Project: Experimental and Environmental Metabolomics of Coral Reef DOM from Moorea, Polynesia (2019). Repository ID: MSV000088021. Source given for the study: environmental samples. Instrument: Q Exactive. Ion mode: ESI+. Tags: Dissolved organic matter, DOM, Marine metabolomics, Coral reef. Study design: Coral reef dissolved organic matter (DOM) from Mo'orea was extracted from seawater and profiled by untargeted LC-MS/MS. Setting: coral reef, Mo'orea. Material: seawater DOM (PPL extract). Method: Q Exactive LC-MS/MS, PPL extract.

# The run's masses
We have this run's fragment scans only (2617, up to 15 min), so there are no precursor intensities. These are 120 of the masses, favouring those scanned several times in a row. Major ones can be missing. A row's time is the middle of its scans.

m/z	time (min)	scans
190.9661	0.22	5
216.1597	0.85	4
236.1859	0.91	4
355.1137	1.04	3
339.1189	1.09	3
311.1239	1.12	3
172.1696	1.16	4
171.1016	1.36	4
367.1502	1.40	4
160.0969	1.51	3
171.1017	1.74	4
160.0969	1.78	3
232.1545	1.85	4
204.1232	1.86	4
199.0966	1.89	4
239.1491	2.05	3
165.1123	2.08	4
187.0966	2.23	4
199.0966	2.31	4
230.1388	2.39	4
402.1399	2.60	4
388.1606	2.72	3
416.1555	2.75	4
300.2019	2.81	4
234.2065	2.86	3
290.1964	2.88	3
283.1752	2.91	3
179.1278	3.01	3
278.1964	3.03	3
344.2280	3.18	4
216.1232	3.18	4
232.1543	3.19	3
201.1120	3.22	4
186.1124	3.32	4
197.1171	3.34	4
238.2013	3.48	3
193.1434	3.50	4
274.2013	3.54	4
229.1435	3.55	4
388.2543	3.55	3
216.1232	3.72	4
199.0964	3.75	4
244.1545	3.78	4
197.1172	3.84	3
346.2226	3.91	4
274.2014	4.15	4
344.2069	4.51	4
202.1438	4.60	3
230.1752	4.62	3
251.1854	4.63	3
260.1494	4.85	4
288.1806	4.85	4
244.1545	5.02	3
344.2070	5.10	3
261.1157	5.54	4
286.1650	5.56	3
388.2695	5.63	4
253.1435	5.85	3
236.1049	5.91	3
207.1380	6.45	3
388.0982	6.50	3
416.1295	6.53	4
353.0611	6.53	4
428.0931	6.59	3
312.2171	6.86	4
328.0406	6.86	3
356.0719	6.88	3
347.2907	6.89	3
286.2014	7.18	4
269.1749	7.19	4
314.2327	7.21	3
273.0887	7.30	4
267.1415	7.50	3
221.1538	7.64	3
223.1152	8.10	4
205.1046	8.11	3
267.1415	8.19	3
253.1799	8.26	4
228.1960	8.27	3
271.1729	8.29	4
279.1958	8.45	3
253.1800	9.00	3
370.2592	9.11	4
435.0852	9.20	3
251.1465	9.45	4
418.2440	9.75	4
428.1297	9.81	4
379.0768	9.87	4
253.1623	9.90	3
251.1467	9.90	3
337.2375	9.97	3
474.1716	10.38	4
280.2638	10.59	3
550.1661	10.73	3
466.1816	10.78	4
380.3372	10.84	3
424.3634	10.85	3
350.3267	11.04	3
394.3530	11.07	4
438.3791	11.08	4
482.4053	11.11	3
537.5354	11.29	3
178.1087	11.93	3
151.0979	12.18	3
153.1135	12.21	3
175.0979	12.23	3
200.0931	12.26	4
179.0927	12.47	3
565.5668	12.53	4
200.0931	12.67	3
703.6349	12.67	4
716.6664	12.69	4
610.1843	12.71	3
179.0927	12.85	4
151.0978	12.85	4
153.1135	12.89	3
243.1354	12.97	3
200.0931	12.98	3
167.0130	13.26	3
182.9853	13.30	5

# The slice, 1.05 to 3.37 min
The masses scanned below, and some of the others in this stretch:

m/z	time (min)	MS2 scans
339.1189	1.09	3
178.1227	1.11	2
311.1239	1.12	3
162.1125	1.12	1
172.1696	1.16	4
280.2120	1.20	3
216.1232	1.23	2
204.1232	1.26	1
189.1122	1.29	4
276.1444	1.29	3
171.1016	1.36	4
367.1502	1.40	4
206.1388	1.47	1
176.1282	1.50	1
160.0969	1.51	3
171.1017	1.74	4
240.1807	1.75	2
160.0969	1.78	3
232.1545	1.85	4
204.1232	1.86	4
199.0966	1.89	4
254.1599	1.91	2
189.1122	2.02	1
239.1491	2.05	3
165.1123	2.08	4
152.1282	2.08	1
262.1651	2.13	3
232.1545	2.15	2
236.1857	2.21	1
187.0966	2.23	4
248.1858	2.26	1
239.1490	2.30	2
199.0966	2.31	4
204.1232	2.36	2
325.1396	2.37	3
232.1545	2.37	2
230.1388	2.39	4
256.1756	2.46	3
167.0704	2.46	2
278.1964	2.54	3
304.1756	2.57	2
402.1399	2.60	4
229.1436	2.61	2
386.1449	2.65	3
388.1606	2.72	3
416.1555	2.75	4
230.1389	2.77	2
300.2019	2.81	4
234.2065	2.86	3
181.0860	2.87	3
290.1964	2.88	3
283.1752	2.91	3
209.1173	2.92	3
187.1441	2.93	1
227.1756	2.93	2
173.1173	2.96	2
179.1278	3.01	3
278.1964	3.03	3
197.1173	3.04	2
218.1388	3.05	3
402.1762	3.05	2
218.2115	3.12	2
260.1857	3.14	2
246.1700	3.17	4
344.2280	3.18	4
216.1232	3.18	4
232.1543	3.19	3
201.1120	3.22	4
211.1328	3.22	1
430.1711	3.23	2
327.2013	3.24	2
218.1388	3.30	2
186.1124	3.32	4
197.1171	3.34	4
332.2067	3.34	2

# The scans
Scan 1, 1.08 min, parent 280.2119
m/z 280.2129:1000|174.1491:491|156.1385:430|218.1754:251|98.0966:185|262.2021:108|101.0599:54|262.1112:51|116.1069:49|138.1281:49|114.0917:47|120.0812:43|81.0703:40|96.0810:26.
Composition C13H30NO5+; not identified further.
Peak assignments:
- 81.0703: C6H9+
- 96.0810: C6H10N+
- 98.0966: C6H12N+
- 101.0599: C5H9O2+
- 114.0917: C6H12NO+
- 116.1069: C6H14NO+ (C7H16O4 lost)
- 120.0812: C8H10N+
- 138.1281: C9H16N+
- 174.1491: C9H20NO2+ (C4H10O3 lost)
- 218.1754: C11H24NO3+ (C2H6O2 lost)
- 262.2021: C13H28NO4+ (H2O lost)
- 280.2129: C13H30NO5+ precursor

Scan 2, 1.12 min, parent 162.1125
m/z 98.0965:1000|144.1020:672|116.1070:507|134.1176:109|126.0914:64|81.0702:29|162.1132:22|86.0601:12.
Composition C7H16NO3+; not identified further.
Peak assignments:
- 98.0965: C6H12N+ (CH2O2 + H2O lost)
- 116.1070: C6H14NO+ (CH2O2 lost)
- 126.0914: C7H12NO+ (2 H2O lost)
- 134.1176: C6H16NO2+ (CO lost)
- 144.1020: C7H14NO2+ (H2O lost)
- 162.1132: C7H16NO3+ precursor

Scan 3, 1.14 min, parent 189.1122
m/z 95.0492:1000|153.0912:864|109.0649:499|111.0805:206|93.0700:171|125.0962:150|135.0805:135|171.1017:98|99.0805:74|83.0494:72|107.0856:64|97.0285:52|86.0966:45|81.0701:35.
Composition C9H17O4+; not identified further.
Peak assignments:
- 83.0494: C5H7O+ (C4H10O3 lost)
- 93.0700: C7H9+
- 95.0492: C6H7O+
- 97.0285: C5H5O2+
- 99.0805: C6H11O+ (C3H6O3 lost)
- 107.0856: C8H11+
- 109.0649: C7H9O+
- 111.0805: C7H11O+ (C2H6O3 lost)
- 125.0962: C8H13O+ (CH2O2 + H2O lost)
- 135.0805: C9H11O+ (3 H2O lost)
- 153.0912: C9H13O2+ (2 H2O lost)
- 171.1017: C9H15O3+ (H2O lost)

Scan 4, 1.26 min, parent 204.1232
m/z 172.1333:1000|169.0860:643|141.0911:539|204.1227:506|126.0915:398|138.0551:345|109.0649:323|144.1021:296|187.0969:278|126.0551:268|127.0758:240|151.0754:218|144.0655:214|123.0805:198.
Composition C9H18NO4+; not identified further.
Peak assignments:
- 109.0649: C7H9O+
- 126.0551: C6H8NO2+
- 126.0915: C7H12NO+ (C2H6O3 lost)
- 127.0758: C7H11O2+ (C2H7NO2 lost)
- 138.0551: C7H8NO2+
- 141.0911: C8H13O2+ (CH5NO2 lost)
- 144.0655: C6H10NO3+ (C3H8O lost)
- 144.1021: C7H14NO2+ (C2H4O2 lost)
- 151.0754: C9H11O2+ (2 H2O + NH3 lost)
- 169.0860: C9H13O3+ (H2O + NH3 lost)
- 187.0969: C9H15O4+ (NH3 lost)
- 204.1227: C9H18NO4+ precursor

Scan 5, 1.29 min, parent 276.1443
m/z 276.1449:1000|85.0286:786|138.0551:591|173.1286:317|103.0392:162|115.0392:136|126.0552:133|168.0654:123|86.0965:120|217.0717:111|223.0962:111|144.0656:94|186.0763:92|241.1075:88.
Ion formula probably C12H22NO6+.
Peak assignments:
- 85.0286: C4H5O2+ (C8H17NO4 lost)
- 86.0965: C5H12N+ (C7H10O6 lost)
- 103.0392: C4H7O3+ (C8H15NO3 lost)
- 115.0392: C5H7O3+ (C7H15NO3 lost)
- 126.0552: C6H8NO2+ (C6H14O4 lost)
- 138.0551: C7H8NO2+
- 144.0656: C6H10NO3+ (C6H12O3 lost)
- 186.0763: C8H12NO4+ (C4H10O2 lost)
- 217.0717: C9H13O6+ (C3H9N lost)
- 223.0962: C12H15O4+ (2 H2O + NH3 lost)
- 241.1075: C12H17O5+ (H2O + NH3 lost)
- 276.1449: C12H22NO6+ precursor

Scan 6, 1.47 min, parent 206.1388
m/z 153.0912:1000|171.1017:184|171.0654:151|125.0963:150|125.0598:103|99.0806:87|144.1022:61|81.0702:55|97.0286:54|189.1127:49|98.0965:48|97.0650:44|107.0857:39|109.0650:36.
Composition C9H20NO4+; not identified further.
Peak assignments:
- 81.0702: C6H9+
- 97.0286: C5H5O2+
- 97.0650: C6H9O+
- 99.0806: C6H11O+ (C3H9NO3 lost)
- 125.0598: C7H9O2+
- 125.0963: C8H13O+
- 153.0912: C9H13O2+ (2 H2O + NH3 lost)
- 171.1017: C9H15O3+ (H2O + NH3 lost)
- 189.1127: C9H17O4+ (NH3 lost)

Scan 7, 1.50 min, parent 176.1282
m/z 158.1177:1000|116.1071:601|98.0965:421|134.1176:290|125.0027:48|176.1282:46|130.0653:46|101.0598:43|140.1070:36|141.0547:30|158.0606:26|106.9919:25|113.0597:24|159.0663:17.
Likely formula C8H17NO3 ([M+H]+, ion C8H18NO3+).
Peak assignments:
- 98.0965: C6H12N+ (C2H6O3 lost)
- 101.0598: C5H9O2+ (C3H9NO lost)
- 116.1071: C6H14NO+ (C2H4O2 lost)
- 134.1176: C6H16NO2+ (C2H2O lost)
- 158.1177: C8H16NO2+ (H2O lost)
- 176.1282: C8H18NO3+ precursor
Ranked candidates for C8H17NO3 [M+H]+:
- N,N-bis(2-hydroxypropyl)acetamide, CC(=O)N(CC(C)O)CC(C)O: 0.12
- none of these: 0.88

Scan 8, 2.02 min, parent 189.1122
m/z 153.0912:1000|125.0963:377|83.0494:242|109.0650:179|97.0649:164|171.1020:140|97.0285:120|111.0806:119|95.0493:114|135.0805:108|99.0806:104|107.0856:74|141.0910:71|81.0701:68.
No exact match. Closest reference: Zaluzanin C, 15-hydroxy, C=C1C(=O)OC2C1CCC(=C)C1CC(O)C(CO)C12 ([M+H]+ 265.1434), shifted by -76.0313 (-C6H4). Likely C9H16O4, observed as [M+H]+. Treat the relationship as a lead only.
Peak assignments:
- 81.0701: C6H9+ (C3H8O4 lost)
- 83.0494: C5H7O+ (C4H10O3 lost)
- 97.0285: C5H5O2+
- 97.0649: C6H9O+ (C3H8O3 lost)
- 107.0856: C8H11+
- 109.0650: C7H9O+
- 111.0806: C7H11O+ (C2H6O3 lost)
- 125.0963: C8H13O+ (CH2O2 + H2O lost)
- 135.0805: C9H11O+ (3 H2O lost)
- 141.0910: C8H13O2+ (CH4O2 lost)
- 153.0912: C9H13O2+ (2 H2O lost)
- 171.1020: C9H15O3+ (H2O lost)

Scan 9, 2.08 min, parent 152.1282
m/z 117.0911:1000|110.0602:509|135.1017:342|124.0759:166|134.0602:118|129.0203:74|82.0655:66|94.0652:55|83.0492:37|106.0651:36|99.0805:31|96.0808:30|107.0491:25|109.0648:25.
Likely formula C6H14O3 ([M+NH4]+, ion C6H18NO3+).
Peak assignments:
- 117.0911: C6H13O2+ (H2O + NH3 lost)
- 135.1017: C6H15O3+ (NH3 lost)
Ranked candidates for C6H14O3 [M+NH4]+:
- Trimethylolpropane, CCC(CO)(CO)CO: 0.25
- 1,1'-oxydi-2-propanol, CC(O)COCC(C)O: 0.13
- 3-(3-hydroxypropoxy)propan-1-ol, OCCCOCCCO: 0.03
- none of these: 0.59

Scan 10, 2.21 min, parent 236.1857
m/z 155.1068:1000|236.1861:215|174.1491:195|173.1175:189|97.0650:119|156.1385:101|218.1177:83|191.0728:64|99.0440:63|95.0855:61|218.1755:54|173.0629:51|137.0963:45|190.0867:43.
Composition C11H26NO4+; not identified further.
Peak assignments:
- 95.0855: C7H11+
- 97.0650: C6H9O+
- 99.0440: C5H7O2+
- 137.0963: C9H13O+
- 155.1068: C9H15O2+
- 156.1385: C9H18NO+
- 173.1175: C9H17O3+
- 174.1491: C9H20NO2+ (C2H6O2 lost)
- 218.1755: C11H24NO3+ (H2O lost)
- 236.1861: C11H26NO4+ precursor

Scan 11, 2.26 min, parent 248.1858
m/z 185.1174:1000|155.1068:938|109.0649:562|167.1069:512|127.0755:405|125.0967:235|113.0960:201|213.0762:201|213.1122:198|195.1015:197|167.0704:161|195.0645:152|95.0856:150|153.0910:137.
Likely formula C12H22O4 ([M+NH4]+, ion C12H26NO4+).
Peak assignments:
- 95.0856: C7H11+
- 109.0649: C7H9O+
- 113.0960: C7H13O+ (C5H13NO3 lost)
- 125.0967: C8H13O+
- 127.0755: C7H11O2+
- 153.0910: C9H13O2+
- 155.1068: C9H15O2+
- 167.1069: C10H15O2+
- 185.1174: C10H17O3+

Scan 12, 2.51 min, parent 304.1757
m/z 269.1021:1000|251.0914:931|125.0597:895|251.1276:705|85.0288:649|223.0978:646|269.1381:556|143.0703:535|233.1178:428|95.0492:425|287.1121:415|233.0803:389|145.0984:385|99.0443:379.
Ion formula probably C14H26NO6+.
Peak assignments:
- 85.0288: C4H5O2+
- 95.0492: C6H7O+
- 99.0443: C5H7O2+
- 125.0597: C7H9O2+ (C7H17NO4 lost)
- 143.0703: C7H11O3+ (C7H15NO3 lost)
- 233.1178: C14H17O3+
- 251.1276: C14H19O4+ (2 H2O + NH3 lost)
- 269.1381: C14H21O5+ (H2O + NH3 lost)

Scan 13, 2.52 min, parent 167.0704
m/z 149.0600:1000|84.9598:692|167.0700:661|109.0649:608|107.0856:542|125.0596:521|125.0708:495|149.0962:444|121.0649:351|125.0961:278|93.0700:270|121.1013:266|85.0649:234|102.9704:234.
Likely formula C9H10O3 ([M+H]+, ion C9H11O3+).
Peak assignments:
- 85.0649: C5H9O+ (C4H2O2 lost)
- 93.0700: C7H9+ (C2H2O3 lost)
- 109.0649: C7H9O+ (C2H2O2 lost)
- 121.0649: C8H9O+ (CH2O2 lost)
- 125.0596: C7H9O2+ (C2H2O lost)
- 149.0600: C9H9O2+ (H2O lost)
- 167.0700: C9H11O3+ precursor
Ranked candidates for C9H10O3 [M+H]+:
- 3-phenyllactic acid, O=C(O)C(O)Cc1ccccc1: 0.06
- 3-[5-(hydroxymethyl)furan-2-yl]-2-methylprop-2-enal, CC(C=O)=Cc1ccc(CO)o1: 0.04
- none of these: 0.90

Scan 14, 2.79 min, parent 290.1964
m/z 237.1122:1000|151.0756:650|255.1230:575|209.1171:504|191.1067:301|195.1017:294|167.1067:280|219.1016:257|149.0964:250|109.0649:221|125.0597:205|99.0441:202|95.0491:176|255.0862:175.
Composition C14H28NO5+; not identified further. This scan alone may not settle the call.
Peak assignments:
- 95.0491: C6H7O+
- 99.0441: C5H7O2+ (C9H21NO3 lost)
- 109.0649: C7H9O+
- 125.0597: C7H9O2+
- 151.0756: C9H11O2+
- 191.1067: C12H15O2+
- 195.1017: C11H15O3+
- 209.1171: C12H17O3+

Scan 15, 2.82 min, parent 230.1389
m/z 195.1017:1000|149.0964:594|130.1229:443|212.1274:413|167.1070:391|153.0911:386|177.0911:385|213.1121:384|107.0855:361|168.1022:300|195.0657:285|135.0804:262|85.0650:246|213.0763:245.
Composition C11H20NO4+; not identified further.
Peak assignments:
- 85.0650: C5H9O+ (C6H11NO3 lost)
- 107.0855: C8H11+ (C3H9NO4 lost)
- 135.0804: C9H11O+
- 153.0911: C9H13O2+ (C2H7NO2 lost)
- 167.1070: C10H15O2+ (CH5NO2 lost)
- 168.1022: C9H14NO2+ (C2H6O2 lost)
- 177.0911: C11H13O2+ (2 H2O + NH3 lost)
- 195.1017: C11H15O3+ (H2O + NH3 lost)
- 212.1274: C11H18NO3+ (H2O lost)
- 213.1121: C11H17O4+ (NH3 lost)

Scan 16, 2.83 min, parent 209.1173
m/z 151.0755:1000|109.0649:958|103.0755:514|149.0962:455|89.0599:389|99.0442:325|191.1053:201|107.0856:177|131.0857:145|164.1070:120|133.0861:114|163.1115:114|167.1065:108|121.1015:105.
Composition C12H17O3+; not identified further.
Peak assignments:
- 99.0442: C5H7O2+ (C7H10O lost)
- 103.0755: C5H11O2+ (C7H6O lost)
- 107.0856: C8H11+ (C4H6O3 lost)
- 109.0649: C7H9O+ (C5H8O2 lost)
- 131.0857: C10H11+ (C2H6O3 lost)
- 151.0755: C9H11O2+ (C3H6O lost)
- 163.1115: C11H15O+ (CH2O2 lost)
- 167.1065: C10H15O2+ (C2H2O lost)

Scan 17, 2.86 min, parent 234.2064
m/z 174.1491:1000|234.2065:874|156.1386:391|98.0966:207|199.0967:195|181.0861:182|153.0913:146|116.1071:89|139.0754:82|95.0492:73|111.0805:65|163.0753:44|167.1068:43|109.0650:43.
Likely formula C12H27NO3 ([M+H]+, ion C12H28NO3+).
Peak assignments:
- 95.0492: C6H7O+
- 98.0966: C6H12N+
- 109.0650: C7H9O+
- 111.0805: C7H11O+
- 116.1071: C6H14NO+ (C6H14O2 lost)
- 156.1386: C9H18NO+
- 174.1491: C9H20NO2+ (C3H8O lost)
- 234.2065: C12H28NO3+ precursor

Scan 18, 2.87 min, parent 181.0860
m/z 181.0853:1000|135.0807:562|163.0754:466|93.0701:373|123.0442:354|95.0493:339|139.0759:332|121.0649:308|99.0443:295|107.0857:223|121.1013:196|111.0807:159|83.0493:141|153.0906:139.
Composition C10H13O3+; not identified further. May be an in-source fragment.
Peak assignments:
- 83.0493: C5H7O+ (C5H6O2 lost)
- 93.0701: C7H9+ (C3H4O3 lost)
- 95.0493: C6H7O+ (C4H6O2 lost)
- 99.0443: C5H7O2+ (C5H6O lost)
- 107.0857: C8H11+ (C2H2O3 lost)
- 111.0807: C7H11O+ (C3H2O2 lost)
- 121.0649: C8H9O+ (C2H4O2 lost)
- 123.0442: C7H7O2+ (C3H6O lost)
- 135.0807: C9H11O+ (CH2O2 lost)
- 139.0759: C8H11O2+ (C2H2O lost)
- 153.0906: C9H13O2+ (CO lost)
- 163.0754: C10H11O2+ (H2O lost)
- 181.0853: C10H13O3+ precursor

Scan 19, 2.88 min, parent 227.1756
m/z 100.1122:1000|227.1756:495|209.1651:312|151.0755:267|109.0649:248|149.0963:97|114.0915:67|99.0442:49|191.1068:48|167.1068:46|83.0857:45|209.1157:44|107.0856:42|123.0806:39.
Composition C12H23N2O2+; not identified further.
Peak assignments:
- 83.0857: C6H11+ (C6H12N2O2 lost)
- 99.0442: C5H7O2+ (C7H16N2 lost)
- 100.1122: C6H14N+ (C6H9NO2 lost)
- 107.0856: C8H11+ (C4H12N2O2 lost)
- 109.0649: C7H9O+ (C5H14N2O lost)
- 114.0915: C6H12NO+ (C6H11NO lost)
- 167.1068: C10H15O2+ (C2H8N2 lost)
- 209.1651: C12H21N2O+ (H2O lost)
- 227.1756: C12H23N2O2+ precursor

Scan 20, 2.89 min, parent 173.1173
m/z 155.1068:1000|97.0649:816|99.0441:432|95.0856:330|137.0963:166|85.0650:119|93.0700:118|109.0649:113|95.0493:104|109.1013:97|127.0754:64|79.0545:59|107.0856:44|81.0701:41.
Likely formula C9H16O3 ([M+H]+, ion C9H17O3+).
Peak assignments:
- 79.0545: C6H7+
- 81.0701: C6H9+ (C3H8O3 lost)
- 85.0650: C5H9O+ (C4H8O2 lost)
- 93.0700: C7H9+
- 95.0493: C6H7O+
- 95.0856: C7H11+ (C2H6O3 lost)
- 97.0649: C6H9O+ (C3H8O2 lost)
- 99.0441: C5H7O2+ (C4H10O lost)
- 107.0856: C8H11+
- 109.0649: C7H9O+
- 109.1013: C8H13+ (CH2O2 + H2O lost)
- 127.0754: C7H11O2+ (C2H6O lost)
- 137.0963: C9H13O+ (2 H2O lost)
- 155.1068: C9H15O2+ (H2O lost)

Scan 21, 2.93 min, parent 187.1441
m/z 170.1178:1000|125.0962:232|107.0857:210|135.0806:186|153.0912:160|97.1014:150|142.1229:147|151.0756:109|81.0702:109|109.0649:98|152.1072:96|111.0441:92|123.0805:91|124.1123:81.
Composition C9H19N2O2+; not identified further.
Peak assignments:
- 81.0702: C6H9+ (C3H10N2O2 lost)
- 97.1014: C7H13+ (C2H6N2O2 lost)
- 107.0857: C8H11+
- 109.0649: C7H9O+
- 124.1123: C8H14N+ (CH5NO2 lost)
- 125.0962: C8H13O+ (CH6N2O lost)
- 142.1229: C8H16NO+ (CH3NO lost)
- 152.1072: C9H14NO+ (H2O + NH3 lost)
- 170.1178: C9H16NO2+ (NH3 lost)
Ranked candidates for C9H18N2O2 [M+H]+:
- nonanediamide, NC(=O)CCCCCCCC(N)=O: 0.37
- none of these: 0.63

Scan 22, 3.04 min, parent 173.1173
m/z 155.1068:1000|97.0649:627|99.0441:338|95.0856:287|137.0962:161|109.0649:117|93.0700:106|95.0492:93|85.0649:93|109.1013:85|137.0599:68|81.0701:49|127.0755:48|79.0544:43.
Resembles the [M+H]+ spectrum of gamma-Decalactone (CCCCCCC1CCC(=O)O1, m/z 171.1380); the precursor differs by +O -CH2. So [M+H]+ of C9H16O3. The scaffold is a hypothesis.
Peak assignments:
- 79.0544: C6H7+
- 81.0701: C6H9+ (C3H8O3 lost)
- 85.0649: C5H9O+ (C4H8O2 lost)
- 93.0700: C7H9+
- 95.0492: C6H7O+
- 95.0856: C7H11+ (C2H6O3 lost)
- 97.0649: C6H9O+ (C3H8O2 lost)
- 99.0441: C5H7O2+ (C4H10O lost)
- 109.0649: C7H9O+
- 109.1013: C8H13+ (CH2O2 + H2O lost)
- 127.0755: C7H11O2+ (C2H6O lost)
- 137.0962: C9H13O+ (2 H2O lost)
- 155.1068: C9H15O2+ (H2O lost)

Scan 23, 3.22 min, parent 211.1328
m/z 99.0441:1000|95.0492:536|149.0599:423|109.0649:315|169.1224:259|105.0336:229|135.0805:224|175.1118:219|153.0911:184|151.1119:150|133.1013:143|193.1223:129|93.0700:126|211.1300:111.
Composition C12H19O3+; not identified further.
Peak assignments:
- 93.0700: C7H9+ (C5H10O3 lost)
- 95.0492: C6H7O+ (C6H12O2 lost)
- 99.0441: C5H7O2+ (C7H12O lost)
- 105.0336: C7H5O+
- 109.0649: C7H9O+ (C5H10O2 lost)
- 135.0805: C9H11O+ (C3H8O2 lost)
- 149.0599: C9H9O2+
- 151.1119: C10H15O+ (C2H4O2 lost)
- 153.0911: C9H13O2+ (C3H6O lost)
- 169.1224: C10H17O2+ (C2H2O lost)
- 175.1118: C12H15O+ (2 H2O lost)
- 193.1223: C12H17O2+ (H2O lost)

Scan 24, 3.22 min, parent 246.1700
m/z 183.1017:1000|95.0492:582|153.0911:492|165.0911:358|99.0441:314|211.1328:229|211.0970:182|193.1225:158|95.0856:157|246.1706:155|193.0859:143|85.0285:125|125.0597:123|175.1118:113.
Composition C12H24NO4+; not identified further.
Peak assignments:
- 85.0285: C4H5O2+ (C8H19NO2 lost)
- 95.0492: C6H7O+
- 95.0856: C7H11+ (C5H13NO4 lost)
- 99.0441: C5H7O2+ (C7H17NO2 lost)
- 125.0597: C7H9O2+
- 153.0911: C9H13O2+
- 165.0911: C10H13O2+
- 175.1118: C12H15O+
- 183.1017: C10H15O3+
- 193.1225: C12H17O2+ (2 H2O + NH3 lost)
- 211.1328: C12H19O3+ (H2O + NH3 lost)
- 246.1706: C12H24NO4+ precursor

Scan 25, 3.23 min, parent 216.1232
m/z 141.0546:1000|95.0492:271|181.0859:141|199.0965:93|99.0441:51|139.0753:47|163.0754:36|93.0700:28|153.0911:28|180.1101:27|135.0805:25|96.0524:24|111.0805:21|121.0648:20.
Likely formula C10H14O4 ([M+NH4]+, ion C10H18NO4+).
Peak assignments:
- 95.0492: C6H7O+ (C4H11NO3 lost)
- 99.0441: C5H7O2+ (C5H11NO2 lost)
- 139.0753: C8H11O2+ (C2H7NO2 lost)
- 141.0546: C7H9O3+ (C3H9NO lost)
- 181.0859: C10H13O3+ (H2O + NH3 lost)
- 199.0965: C10H15O4+ (NH3 lost)

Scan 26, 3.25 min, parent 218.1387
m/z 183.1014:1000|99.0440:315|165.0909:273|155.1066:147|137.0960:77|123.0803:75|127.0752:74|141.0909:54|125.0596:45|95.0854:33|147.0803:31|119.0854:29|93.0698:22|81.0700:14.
Composition C10H20NO4+; not identified further.
Peak assignments:
- 99.0440: C5H7O2+ (C5H13NO2 lost)
- 125.0596: C7H9O2+
- 127.0752: C7H11O2+ (C3H9NO2 lost)
- 137.0960: C9H13O+
- 141.0909: C8H13O2+ (C2H7NO2 lost)
- 155.1066: C9H15O2+ (CH5NO2 lost)
- 165.0909: C10H13O2+ (2 H2O + NH3 lost)
- 183.1014: C10H15O3+ (H2O + NH3 lost)

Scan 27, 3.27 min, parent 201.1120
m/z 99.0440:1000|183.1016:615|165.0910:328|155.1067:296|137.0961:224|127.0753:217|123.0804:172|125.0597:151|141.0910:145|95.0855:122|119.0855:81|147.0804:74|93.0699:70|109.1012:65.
Composition C10H17O4+; not identified further.
Peak assignments:
- 93.0699: C7H9+ (C3H8O4 lost)
- 95.0855: C7H11+ (C3H6O4 lost)
- 99.0440: C5H7O2+ (C5H10O2 lost)
- 109.1012: C8H13+ (C2H4O4 lost)
- 119.0855: C9H11+
- 125.0597: C7H9O2+ (C3H8O2 lost)
- 127.0753: C7H11O2+ (C3H6O2 lost)
- 137.0961: C9H13O+ (CH2O2 + H2O lost)
- 141.0910: C8H13O2+ (C2H4O2 lost)
- 147.0804: C10H11O+ (3 H2O lost)
- 155.1067: C9H15O2+ (CH2O2 lost)
- 165.0910: C10H13O2+ (2 H2O lost)
- 183.1016: C10H15O3+ (H2O lost)

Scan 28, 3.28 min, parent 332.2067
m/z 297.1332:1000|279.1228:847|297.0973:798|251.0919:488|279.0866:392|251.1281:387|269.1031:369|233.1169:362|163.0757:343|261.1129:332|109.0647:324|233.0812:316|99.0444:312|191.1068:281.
Reads as calcium adduct ion (CaC11H33N4O3Na+).

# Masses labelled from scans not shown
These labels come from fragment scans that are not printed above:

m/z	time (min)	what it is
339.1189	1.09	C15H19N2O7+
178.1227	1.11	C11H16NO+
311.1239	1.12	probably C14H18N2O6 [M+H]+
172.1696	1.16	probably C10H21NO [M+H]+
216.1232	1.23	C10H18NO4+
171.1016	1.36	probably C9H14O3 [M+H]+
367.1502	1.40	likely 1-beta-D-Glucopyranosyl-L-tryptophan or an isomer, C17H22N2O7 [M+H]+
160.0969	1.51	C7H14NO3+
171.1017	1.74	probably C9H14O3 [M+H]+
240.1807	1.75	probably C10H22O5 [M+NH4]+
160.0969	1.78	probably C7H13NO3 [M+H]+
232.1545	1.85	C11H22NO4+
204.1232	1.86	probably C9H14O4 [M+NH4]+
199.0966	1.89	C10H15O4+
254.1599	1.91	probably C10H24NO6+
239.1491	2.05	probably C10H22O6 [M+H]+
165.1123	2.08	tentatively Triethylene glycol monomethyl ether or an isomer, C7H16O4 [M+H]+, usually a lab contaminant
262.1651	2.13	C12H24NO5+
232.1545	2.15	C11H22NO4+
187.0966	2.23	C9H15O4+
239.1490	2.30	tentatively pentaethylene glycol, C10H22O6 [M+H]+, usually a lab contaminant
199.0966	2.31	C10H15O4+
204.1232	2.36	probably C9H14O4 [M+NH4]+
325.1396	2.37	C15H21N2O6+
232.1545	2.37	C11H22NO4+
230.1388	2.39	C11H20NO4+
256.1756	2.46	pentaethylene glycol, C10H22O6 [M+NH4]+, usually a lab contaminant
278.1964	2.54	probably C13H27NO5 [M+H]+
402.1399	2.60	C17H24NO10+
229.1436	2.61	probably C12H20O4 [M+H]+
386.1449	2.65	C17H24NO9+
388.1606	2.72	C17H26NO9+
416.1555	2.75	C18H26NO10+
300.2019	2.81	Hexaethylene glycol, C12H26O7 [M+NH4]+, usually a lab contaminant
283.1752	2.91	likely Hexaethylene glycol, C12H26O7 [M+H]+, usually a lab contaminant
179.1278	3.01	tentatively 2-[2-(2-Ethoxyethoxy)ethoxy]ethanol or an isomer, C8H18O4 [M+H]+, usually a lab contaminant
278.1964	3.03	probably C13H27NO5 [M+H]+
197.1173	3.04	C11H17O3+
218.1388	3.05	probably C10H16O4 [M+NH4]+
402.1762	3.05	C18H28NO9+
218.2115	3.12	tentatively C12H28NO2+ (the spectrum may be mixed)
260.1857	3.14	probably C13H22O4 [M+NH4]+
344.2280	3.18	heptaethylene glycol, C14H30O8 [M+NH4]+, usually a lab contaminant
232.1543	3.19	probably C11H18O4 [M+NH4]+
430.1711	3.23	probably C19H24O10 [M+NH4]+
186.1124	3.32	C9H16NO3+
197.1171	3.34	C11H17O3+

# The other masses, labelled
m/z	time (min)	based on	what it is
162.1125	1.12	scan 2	C7H16NO3+
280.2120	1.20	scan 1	C13H30NO5+
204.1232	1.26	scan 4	C9H18NO4+
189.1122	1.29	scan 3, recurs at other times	C9H17O4+ (perhaps background, or a peak's tail)
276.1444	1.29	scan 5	tentatively C12H22NO6+
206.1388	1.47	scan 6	C9H20NO4+
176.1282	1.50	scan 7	probably C8H17NO3 [M+H]+
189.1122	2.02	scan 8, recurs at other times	probably C9H16O4 [M+H]+ (perhaps background, or a peak's tail)
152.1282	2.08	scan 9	probably C6H14O3 [M+NH4]+
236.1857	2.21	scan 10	C11H26NO4+
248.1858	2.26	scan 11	probably C12H22O4 [M+NH4]+
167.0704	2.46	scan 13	probably C9H10O3 [M+H]+
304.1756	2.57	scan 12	tentatively C14H26NO6+
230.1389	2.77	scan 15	C11H20NO4+
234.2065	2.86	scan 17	probably C12H27NO3 [M+H]+
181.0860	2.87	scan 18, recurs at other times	C10H13O3+ (perhaps background, or a peak's tail)
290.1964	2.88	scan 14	probably C14H28NO5+
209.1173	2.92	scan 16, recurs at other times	C12H17O3+ (perhaps background, or a peak's tail)
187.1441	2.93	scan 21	C9H19N2O2+
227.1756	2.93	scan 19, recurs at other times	C12H23N2O2+ (perhaps background, or a peak's tail)
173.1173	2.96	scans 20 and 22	probably C9H16O3 [M+H]+
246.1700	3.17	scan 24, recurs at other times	C12H24NO4+ (perhaps background, or a peak's tail)
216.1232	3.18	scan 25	probably C10H14O4 [M+NH4]+
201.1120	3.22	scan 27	C10H17O4+
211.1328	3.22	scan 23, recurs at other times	C12H19O3+ (perhaps background, or a peak's tail)
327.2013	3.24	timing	probably [M+H]+ of the molecule that gives 344.2280 (heptaethylene glycol), usually a lab contaminant
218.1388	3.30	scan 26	C10H20NO4+
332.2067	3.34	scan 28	probably a calcium adduct ion

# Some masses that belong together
- At 3.18 min, 2 masses probably come from one molecule, heptaethylene glycol (C14H30O8), usually a lab contaminant: 344.2280 [M+NH4]+ and 327.2013 [M+H]+.